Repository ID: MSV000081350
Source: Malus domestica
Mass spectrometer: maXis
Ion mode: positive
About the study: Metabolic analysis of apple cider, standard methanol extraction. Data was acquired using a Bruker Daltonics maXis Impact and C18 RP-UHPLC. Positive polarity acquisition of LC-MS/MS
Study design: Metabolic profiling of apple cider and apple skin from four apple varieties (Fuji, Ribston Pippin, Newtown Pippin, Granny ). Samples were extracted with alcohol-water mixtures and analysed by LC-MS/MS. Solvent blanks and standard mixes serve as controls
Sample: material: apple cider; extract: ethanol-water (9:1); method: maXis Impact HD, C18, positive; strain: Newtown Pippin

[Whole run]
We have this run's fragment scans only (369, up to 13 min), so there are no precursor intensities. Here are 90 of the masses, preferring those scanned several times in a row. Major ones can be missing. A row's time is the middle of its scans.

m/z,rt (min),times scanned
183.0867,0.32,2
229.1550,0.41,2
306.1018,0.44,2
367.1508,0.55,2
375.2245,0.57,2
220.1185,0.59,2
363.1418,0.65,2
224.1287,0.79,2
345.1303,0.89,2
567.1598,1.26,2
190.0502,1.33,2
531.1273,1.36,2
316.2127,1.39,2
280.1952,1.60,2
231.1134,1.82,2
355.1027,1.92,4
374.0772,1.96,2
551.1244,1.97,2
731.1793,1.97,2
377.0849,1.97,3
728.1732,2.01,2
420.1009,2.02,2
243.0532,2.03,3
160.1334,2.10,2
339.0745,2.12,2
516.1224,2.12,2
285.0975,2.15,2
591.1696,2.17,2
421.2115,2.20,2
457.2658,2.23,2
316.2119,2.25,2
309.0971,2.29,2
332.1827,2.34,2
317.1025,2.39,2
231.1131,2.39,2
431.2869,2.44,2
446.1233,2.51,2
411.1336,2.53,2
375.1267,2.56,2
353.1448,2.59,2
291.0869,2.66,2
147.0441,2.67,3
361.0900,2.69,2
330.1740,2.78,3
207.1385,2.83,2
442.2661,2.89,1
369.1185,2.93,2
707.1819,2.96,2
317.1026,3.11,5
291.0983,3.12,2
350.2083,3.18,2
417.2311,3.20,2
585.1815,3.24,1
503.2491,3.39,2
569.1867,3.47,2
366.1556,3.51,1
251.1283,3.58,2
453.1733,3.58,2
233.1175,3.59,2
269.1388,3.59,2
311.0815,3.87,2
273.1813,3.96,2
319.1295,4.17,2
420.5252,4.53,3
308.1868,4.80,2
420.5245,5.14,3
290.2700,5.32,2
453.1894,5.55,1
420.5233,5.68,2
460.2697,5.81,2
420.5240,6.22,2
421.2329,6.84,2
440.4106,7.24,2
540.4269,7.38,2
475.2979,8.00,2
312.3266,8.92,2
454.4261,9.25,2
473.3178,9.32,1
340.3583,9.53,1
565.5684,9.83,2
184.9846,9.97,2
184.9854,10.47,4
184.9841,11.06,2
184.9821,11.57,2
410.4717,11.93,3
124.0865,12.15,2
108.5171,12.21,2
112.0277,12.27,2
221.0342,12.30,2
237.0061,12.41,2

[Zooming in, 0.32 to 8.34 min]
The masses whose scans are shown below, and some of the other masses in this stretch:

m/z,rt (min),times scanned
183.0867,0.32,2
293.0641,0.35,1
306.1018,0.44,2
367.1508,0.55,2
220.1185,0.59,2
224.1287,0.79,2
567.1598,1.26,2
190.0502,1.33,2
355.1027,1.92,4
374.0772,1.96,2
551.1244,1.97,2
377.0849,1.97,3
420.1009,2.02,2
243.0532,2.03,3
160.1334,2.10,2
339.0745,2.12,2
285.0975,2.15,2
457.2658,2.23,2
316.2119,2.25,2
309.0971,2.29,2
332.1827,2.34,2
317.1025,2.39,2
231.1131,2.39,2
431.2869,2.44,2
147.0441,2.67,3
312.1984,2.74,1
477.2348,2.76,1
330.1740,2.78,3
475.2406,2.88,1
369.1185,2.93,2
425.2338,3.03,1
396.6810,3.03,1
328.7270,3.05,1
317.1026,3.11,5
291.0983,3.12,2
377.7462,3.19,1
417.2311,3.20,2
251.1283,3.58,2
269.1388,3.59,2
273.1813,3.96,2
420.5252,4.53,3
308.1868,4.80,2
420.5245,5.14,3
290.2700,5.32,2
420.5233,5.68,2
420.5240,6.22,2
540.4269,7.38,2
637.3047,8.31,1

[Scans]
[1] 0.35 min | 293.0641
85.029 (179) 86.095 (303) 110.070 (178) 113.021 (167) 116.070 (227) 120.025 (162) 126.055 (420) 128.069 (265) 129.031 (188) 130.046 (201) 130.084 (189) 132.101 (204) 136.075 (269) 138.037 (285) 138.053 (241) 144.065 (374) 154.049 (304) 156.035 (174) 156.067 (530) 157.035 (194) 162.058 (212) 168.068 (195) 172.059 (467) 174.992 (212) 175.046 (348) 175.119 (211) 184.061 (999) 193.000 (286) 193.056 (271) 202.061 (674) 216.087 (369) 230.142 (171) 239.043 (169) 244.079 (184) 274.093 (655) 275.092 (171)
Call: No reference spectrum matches. No formula scored well. By mass alone: 144.065 C6H10NO3+, 126.055 C6H8NO2+, 116.070 C5H10NO2+, 110.070 C5H8N3+, 85.029 C4H5O2+. Possible markers: 110.070 (histidine immonium).

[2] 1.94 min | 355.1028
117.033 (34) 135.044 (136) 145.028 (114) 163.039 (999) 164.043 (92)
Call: Putatively Chlorogenic Acid (C16H18O9, [M+H]+): O=C(C=Cc1ccc(O)c(O)c1)OC1CC(O)(C(=O)O)CC(O)C1O Could also be Cryptochlorogenic acid (O=C(C=Cc1ccc(O)c(O)c1)OC1C(O)CC(O)(C(=O)O)CC1O). (Organic oxygen compounds / Organooxygen compounds).
Peaks:
  m/z 117.033 C8H5O+
  m/z 135.044 C8H7O2+
  m/z 145.028 C9H5O2+
  m/z 163.039 C9H7O3+

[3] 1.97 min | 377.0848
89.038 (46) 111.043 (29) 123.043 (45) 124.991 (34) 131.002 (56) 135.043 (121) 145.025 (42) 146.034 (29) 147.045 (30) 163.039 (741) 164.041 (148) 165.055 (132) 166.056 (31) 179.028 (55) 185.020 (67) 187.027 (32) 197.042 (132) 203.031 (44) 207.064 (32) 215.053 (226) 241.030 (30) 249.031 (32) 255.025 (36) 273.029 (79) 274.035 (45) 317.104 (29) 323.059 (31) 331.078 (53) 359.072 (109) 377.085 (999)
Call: Elutes with scan 2, and together they fit one molecule, C16H18O9, as [M+H]+ there and [M+Na]+ here. Tentatively Chlorogenic Acid, O=C(C=Cc1ccc(O)c(O)c1)OC1CC(O)(C(=O)O)CC(O)C1O (C16H18O9, [M+Na]+). (p = 0.53).
Peaks:
  m/z 89.038 C7H5+
  m/z 135.043 C8H7O2+
  m/z 145.025 C7H6NaO2+
  m/z 163.039 C9H7O3+
  m/z 197.042 C7H10NaO5+
  m/z 203.031 C9H8NaO4+
  m/z 207.064 C11H11O4+
  m/z 215.053 C7H12NaO6+
  m/z 331.078 C15H16NaO7+
  m/z 377.085 C16H18NaO9+ (precursor)
Ranked candidates for C16H18O9 [M+Na]+:
  Chlorogenic Acid, O=C(C=Cc1ccc(O)c(O)c1)OC1CC(O)(C(=O)O)CC(O)C1O (0.53)
  Cryptochlorogenic acid, O=C(C=Cc1ccc(O)c(O)c1)OC1C(O)CC(O)(C(=O)O)CC1O (0.13)
  1-Caffeoylquinic acid, O=C(C=Cc1ccc(O)c(O)c1)OC1(C(=O)O)CC(O)C(O)C(O)C1 (0.05)
  something else (0.29)

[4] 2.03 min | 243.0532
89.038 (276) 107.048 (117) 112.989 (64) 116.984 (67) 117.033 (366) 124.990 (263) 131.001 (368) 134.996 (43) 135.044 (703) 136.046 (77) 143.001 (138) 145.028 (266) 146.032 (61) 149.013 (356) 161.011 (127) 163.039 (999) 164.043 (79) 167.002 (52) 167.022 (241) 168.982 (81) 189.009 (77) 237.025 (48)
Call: Probably not a sample metabolite as such: calcium adduct ion, CaC7H13N3O4+. (p = 0.68)

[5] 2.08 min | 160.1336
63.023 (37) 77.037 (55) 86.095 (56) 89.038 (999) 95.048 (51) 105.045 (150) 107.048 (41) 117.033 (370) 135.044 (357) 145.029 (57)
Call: Best ion formula, uncertain: C8H18NO2+. Much of the strong signal is not assigned to this ion.

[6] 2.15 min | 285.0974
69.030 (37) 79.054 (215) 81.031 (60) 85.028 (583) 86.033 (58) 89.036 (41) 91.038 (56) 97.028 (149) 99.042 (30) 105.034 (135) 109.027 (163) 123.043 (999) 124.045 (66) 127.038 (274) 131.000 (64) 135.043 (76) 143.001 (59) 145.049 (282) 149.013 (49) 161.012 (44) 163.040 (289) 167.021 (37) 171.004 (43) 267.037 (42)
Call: [M+H]+ of C13H16O7; probably Benzoyl-beta-D-glucoside, O=C(OC1OC(CO)C(O)C(O)C1O)c1ccccc1 or a near isomer. (p = 0.75). Likely class: Organooxygen compounds.
Peaks:
  m/z 79.054 C6H7+
  m/z 85.028 C4H5O2+
  m/z 91.038 C3H7O3+
  m/z 97.028 C5H5O2+
  m/z 105.034 C7H5O+
  m/z 123.043 C7H7O2+
  m/z 127.038 C6H7O3+
  m/z 135.043 C8H7O2+
  m/z 145.049 C6H9O4+

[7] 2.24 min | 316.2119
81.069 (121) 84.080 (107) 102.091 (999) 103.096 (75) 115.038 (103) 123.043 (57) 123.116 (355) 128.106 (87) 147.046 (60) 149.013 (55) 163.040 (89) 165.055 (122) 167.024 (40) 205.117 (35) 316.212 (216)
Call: Likely formula C16H29NO5 ([M+H]+, ion C16H30NO5+). (p = 0.88).
Peaks:
  m/z 81.069 C6H9+
  m/z 84.080 C5H10N+
  m/z 102.091 C5H12NO+
  m/z 123.043 C7H7O2+
  m/z 123.116 C9H15+
  m/z 128.106 C7H14NO+
  m/z 165.055 C9H9O3+
  m/z 316.212 C16H30NO5+ (precursor)
Ranked candidates for C16H29NO5 [M+H]+:
  COC(=O)CCC(=O)OCCN1C(C)(C)CC(O)CC1(C)C (0.11)
  CC1(C)CC(OC(=O)CCCC(=O)O)CC(C)(C)N1CCO (in silico) (0.03)
  COC(=O)CCC(=O)OC1CC(C)(C)N(CCO)C(C)(C)C1 (in silico) (0.03)
  something else (0.83)

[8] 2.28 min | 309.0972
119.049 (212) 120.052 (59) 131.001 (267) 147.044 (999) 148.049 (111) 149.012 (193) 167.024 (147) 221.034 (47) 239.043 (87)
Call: Best ion formula, uncertain: C15H17O7+. (p = 0.78). Likely class: Cinnamic acids and derivatives.
Peaks:
  m/z 119.049 C8H7O+
  m/z 147.044 C9H7O2+

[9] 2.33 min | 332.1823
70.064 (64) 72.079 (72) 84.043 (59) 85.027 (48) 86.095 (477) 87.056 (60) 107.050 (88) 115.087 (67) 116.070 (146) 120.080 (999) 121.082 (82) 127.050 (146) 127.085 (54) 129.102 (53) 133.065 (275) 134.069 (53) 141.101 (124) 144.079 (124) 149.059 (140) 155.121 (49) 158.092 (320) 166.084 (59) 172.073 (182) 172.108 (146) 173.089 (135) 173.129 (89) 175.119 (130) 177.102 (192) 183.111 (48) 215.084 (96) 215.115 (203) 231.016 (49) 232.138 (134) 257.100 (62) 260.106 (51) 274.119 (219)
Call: Best ion formula, uncertain: C14H26N3O6+. The call may need more than this one scan. (p = 0.68).
Peaks:
  m/z 84.043 C4H6NO+
  m/z 87.056 C3H7N2O+
  m/z 107.050 C7H7O+
  m/z 115.087 C5H11N2O+
  m/z 116.070 C5H10NO2+
  m/z 120.080 C8H10N+
  m/z 127.050 C5H7N2O2+
  m/z 129.102 C6H13N2O+
  m/z 133.065 C9H9O+
  m/z 149.059 C9H9O2+
  m/z 158.092 C6H12N3O2+
  m/z 172.108 C7H14N3O2+
  m/z 173.129 C8H17N2O2+
  m/z 177.102 C10H13N2O+
Ranked candidates for C14H25N3O6 [M+H]+:
  Val-Val-Asp, CC(C)C(N)C(=O)NC(C(=O)NC(CC(=O)O)C(=O)O)C(C)C (0.10)
  something else (0.90)

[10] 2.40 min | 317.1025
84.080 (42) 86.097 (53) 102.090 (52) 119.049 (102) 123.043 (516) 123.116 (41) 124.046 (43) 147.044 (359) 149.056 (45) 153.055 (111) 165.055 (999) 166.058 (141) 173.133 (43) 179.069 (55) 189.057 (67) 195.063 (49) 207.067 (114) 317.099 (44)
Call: Likely formula C17H16O6 ([M+H]+, ion C17H17O6+). A better scan would help confirm this. (p = 0.74).
Peaks:
  m/z 119.049 C8H7O+
  m/z 147.044 C9H7O2+
  m/z 153.055 C8H9O3+
  m/z 165.055 C9H9O3+
  m/z 179.069 C10H11O3+
  m/z 317.099 C17H17O6+ (precursor)

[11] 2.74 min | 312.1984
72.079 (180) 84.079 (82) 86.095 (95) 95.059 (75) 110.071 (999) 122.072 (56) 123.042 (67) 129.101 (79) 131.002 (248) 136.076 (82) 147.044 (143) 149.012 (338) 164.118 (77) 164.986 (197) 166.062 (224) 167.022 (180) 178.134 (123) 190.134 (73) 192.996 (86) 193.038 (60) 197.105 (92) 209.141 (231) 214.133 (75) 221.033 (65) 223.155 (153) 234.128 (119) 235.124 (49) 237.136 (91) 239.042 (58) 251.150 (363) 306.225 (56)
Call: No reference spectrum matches. No formula scored well. By mass alone: 110.071 C5H8N3+. Possible markers: 110.071 (histidine immonium).

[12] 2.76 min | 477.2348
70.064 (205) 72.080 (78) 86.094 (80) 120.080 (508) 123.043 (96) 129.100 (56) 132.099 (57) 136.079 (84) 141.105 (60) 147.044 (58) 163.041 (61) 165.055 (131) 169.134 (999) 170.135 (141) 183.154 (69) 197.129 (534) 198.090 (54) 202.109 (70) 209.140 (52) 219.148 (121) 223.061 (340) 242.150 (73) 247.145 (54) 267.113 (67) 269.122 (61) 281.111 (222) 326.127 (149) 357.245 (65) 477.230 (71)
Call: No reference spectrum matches. No formula scored well. By mass alone: 169.134 C9H17N2O+, 120.080 C8H10N+, 72.080 C4H10N+. Possible markers: 120.080 (phenylalanine immonium).

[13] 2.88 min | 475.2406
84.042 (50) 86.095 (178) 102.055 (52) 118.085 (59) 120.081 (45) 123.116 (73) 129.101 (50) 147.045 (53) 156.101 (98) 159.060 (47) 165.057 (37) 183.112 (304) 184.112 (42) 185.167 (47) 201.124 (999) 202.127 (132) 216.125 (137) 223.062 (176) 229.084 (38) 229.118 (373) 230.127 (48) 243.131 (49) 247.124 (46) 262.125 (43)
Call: Likely formula C20H34N4O9 ([M+H]+, ion C20H35N4O9+). (p = 0.88). Likely class: Polypeptides.
Peaks:
  m/z 102.055 C4H8NO2+
  m/z 120.081 C8H10N+
  m/z 123.116 C9H15+
  m/z 147.045 C9H7O2+
  m/z 156.101 C8H14NO2+
  m/z 183.112 C9H15N2O2+
  m/z 184.112 C13H14N+
  m/z 201.124 C9H17N2O3+
  m/z 216.125 C13H16N2O+•
  m/z 223.062 C14H9NO2+•
  m/z 229.118 C10H17N2O4+

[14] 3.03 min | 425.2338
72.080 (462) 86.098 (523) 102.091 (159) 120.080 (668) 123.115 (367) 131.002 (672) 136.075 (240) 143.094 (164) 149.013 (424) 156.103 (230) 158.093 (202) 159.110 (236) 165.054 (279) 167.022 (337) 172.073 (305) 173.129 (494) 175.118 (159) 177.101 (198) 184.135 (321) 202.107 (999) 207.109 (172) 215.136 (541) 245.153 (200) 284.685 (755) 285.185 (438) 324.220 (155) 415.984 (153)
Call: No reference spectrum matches. No formula scored well. By mass alone: 120.080 C8H10N+, 102.091 C5H12NO+. Possible markers: 120.080 (phenylalanine immonium).

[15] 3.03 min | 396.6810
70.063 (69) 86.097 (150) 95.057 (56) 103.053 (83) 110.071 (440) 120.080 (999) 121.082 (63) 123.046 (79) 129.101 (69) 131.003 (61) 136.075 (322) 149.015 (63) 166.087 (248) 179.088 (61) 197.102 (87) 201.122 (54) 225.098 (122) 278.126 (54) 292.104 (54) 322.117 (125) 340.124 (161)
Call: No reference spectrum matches. No formula scored well. By mass alone: 120.080 C8H10N+, 110.071 C5H8N3+, 103.053 C8H7+, 86.097 C5H12N+. Possible markers: 120.080 (phenylalanine immonium), 110.071 (histidine immonium), 86.097 (leucine or isoleucine immonium).

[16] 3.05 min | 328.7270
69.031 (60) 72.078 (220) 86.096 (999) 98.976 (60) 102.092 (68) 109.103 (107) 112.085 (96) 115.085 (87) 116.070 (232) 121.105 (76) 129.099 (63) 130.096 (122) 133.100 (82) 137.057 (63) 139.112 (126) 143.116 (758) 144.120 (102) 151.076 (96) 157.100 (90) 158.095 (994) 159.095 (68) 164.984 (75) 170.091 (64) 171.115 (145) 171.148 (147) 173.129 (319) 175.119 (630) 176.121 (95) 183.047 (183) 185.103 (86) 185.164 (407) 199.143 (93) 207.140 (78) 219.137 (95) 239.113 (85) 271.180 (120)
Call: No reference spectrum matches. No formula scored well. By mass alone: 102.092 C5H12NO+, 86.096 C5H12N+. Possible markers: 86.096 (leucine or isoleucine immonium).

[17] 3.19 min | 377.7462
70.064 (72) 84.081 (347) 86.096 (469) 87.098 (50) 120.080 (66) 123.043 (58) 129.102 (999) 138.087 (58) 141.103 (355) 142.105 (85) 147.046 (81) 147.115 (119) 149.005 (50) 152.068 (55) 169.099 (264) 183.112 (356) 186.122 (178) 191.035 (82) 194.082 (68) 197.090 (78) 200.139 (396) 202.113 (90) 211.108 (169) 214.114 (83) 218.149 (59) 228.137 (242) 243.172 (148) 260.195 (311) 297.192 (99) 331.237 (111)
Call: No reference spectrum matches. No formula scored well. By mass alone: 129.102 C6H13N2O+, 86.096 C5H12N+, 84.081 C5H10N+, 70.064 C4H8N+. Possible markers: 86.096 (leucine or isoleucine immonium), 84.081 (lysine or pipecolate immonium).

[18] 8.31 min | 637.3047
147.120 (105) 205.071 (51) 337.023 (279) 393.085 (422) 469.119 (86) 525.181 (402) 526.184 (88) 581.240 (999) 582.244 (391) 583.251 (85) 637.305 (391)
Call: Best ion formula, uncertain: C33H51O8P2+. (p = 0.58).
Peaks:
  m/z 337.023 C11H15O8P2+
  m/z 393.085 C15H23O8P2+
  m/z 469.119 C21H27O8P2+
  m/z 525.181 C25H35O8P2+
  m/z 581.240 C29H43O8P2+
  m/z 637.305 C33H51O8P2+ (precursor)
Ranked candidates for C33H50O8P2 [M+H]+:
  CC(C)(C)c1ccc(OP2(=O)OCC3(CO2)COP(=O)(Oc2ccc(C(C)(C)C)cc2C(C)(C)C)OC3)c(C(C)(C)C)c1 (0.47)
  something else (0.53)

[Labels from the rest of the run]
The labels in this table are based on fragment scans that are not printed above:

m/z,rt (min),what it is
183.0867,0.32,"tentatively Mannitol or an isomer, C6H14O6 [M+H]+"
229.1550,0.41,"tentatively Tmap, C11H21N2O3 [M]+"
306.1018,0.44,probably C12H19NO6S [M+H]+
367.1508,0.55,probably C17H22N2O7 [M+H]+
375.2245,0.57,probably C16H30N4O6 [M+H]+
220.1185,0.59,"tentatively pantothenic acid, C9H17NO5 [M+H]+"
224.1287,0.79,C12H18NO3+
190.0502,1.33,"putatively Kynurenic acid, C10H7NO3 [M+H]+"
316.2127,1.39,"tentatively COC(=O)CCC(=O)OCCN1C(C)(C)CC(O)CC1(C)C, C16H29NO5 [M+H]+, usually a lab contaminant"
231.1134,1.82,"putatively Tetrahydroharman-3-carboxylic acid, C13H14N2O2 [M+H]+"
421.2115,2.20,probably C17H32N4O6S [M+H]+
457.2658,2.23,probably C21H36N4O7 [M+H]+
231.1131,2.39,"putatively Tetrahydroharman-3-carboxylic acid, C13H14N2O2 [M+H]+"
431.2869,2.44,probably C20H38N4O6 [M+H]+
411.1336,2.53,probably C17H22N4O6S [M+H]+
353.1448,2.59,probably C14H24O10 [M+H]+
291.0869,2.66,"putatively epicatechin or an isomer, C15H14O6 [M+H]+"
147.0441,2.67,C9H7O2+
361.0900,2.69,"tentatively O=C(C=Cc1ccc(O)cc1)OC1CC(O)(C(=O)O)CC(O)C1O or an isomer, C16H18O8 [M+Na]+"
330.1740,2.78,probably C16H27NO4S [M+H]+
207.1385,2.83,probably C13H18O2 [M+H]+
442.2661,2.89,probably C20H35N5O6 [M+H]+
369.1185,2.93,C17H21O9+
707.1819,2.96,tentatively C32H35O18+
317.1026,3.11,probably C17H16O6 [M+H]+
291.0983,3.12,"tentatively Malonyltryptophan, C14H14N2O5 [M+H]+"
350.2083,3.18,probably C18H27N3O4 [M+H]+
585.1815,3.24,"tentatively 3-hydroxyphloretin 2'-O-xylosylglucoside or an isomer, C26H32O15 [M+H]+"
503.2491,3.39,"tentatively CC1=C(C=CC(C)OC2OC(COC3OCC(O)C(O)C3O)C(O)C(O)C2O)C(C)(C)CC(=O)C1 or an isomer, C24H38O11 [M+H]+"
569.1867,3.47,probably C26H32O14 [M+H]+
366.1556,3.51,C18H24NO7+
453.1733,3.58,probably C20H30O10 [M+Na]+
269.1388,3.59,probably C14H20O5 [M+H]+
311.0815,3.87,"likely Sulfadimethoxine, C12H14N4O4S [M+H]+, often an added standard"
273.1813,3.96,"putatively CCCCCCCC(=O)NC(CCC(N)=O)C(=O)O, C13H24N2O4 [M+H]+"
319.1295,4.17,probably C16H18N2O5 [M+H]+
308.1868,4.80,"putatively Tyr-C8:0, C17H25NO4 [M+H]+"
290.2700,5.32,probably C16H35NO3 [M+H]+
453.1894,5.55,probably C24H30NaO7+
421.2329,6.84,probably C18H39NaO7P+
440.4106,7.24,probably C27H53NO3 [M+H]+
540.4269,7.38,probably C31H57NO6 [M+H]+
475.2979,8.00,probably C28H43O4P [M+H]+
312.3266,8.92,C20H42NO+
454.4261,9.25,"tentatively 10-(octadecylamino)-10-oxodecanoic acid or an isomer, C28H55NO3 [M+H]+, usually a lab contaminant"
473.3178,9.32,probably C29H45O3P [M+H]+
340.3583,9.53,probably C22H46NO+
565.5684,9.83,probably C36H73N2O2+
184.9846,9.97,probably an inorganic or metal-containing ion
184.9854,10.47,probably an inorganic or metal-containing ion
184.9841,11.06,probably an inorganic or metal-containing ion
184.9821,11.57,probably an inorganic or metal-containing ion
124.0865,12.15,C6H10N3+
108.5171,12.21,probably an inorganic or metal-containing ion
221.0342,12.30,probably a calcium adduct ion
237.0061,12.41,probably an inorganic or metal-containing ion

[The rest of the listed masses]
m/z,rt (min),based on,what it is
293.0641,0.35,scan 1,unlabelled
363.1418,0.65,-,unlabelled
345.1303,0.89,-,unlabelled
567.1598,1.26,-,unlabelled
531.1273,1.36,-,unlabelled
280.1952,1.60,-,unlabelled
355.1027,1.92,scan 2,"putatively Chlorogenic Acid or an isomer, C16H18O9 [M+H]+"
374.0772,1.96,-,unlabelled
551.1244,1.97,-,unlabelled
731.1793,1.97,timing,probably [2M+Na]+ of the molecule that gives 355.1027 (putatively Chlorogenic Acid or an isomer)
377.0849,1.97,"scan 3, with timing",probably [M+Na]+ of the molecule that gives 355.1027 (putatively Chlorogenic Acid or an isomer)
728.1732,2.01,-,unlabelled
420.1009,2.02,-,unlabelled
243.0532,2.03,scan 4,probably a calcium adduct ion
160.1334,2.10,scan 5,tentatively C8H18NO2+ (the spectrum may be mixed)
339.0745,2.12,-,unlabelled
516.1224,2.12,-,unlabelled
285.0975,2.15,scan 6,"likely Benzoyl-beta-D-glucoside or an isomer, C13H16O7 [M+H]+"
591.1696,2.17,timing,probably [2M+Na]+ of the molecule that gives 285.0975 (likely Benzoyl-beta-D-glucoside or an isomer)
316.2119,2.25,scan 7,probably C16H29NO5 [M+H]+
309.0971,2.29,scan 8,tentatively C15H17O7+
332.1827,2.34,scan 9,tentatively C14H26N3O6+
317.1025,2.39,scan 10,probably C17H16O6 [M+H]+
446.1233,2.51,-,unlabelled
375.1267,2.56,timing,probably [M+Na]+ of the molecule that gives 353.1448 (C14H24O10)
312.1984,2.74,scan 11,unlabelled
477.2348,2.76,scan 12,unlabelled
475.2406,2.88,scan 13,probably C20H34N4O9 [M+H]+
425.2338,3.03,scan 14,unlabelled
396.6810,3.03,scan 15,unlabelled
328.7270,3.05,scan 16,unlabelled
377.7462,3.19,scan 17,unlabelled
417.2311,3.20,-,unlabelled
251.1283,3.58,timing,probably [M+H-H2O]+ of the molecule that gives 269.1388 (C14H20O5)
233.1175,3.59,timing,probably [M+H-2H2O]+ of the molecule that gives 269.1388 (C14H20O5)
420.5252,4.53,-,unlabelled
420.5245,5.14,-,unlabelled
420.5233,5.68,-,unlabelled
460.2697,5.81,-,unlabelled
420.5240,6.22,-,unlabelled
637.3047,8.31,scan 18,tentatively C33H51O8P2+
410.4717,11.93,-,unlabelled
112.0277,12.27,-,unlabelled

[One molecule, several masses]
- At 1.92 min, 3 masses probably come from one molecule, putatively Chlorogenic Acid or an isomer (C16H18O9): 355.1027 [M+H]+, 377.0849 [M+Na]+ and 731.1793 [2M+Na]+.
- At 2.15 min, 2 masses probably come from one molecule, likely Benzoyl-beta-D-glucoside or an isomer (C13H16O7): 285.0975 [M+H]+ and 591.1696 [2M+Na]+.
- At 2.59 min, 2 masses probably come from one molecule, C14H24O10: 353.1448 [M+H]+ and 375.1267 [M+Na]+.
- At 3.59 min, 3 masses probably come from one molecule, C14H20O5: 269.1388 [M+H]+, 251.1283 [M+H-H2O]+ and 233.1175 [M+H-2H2O]+.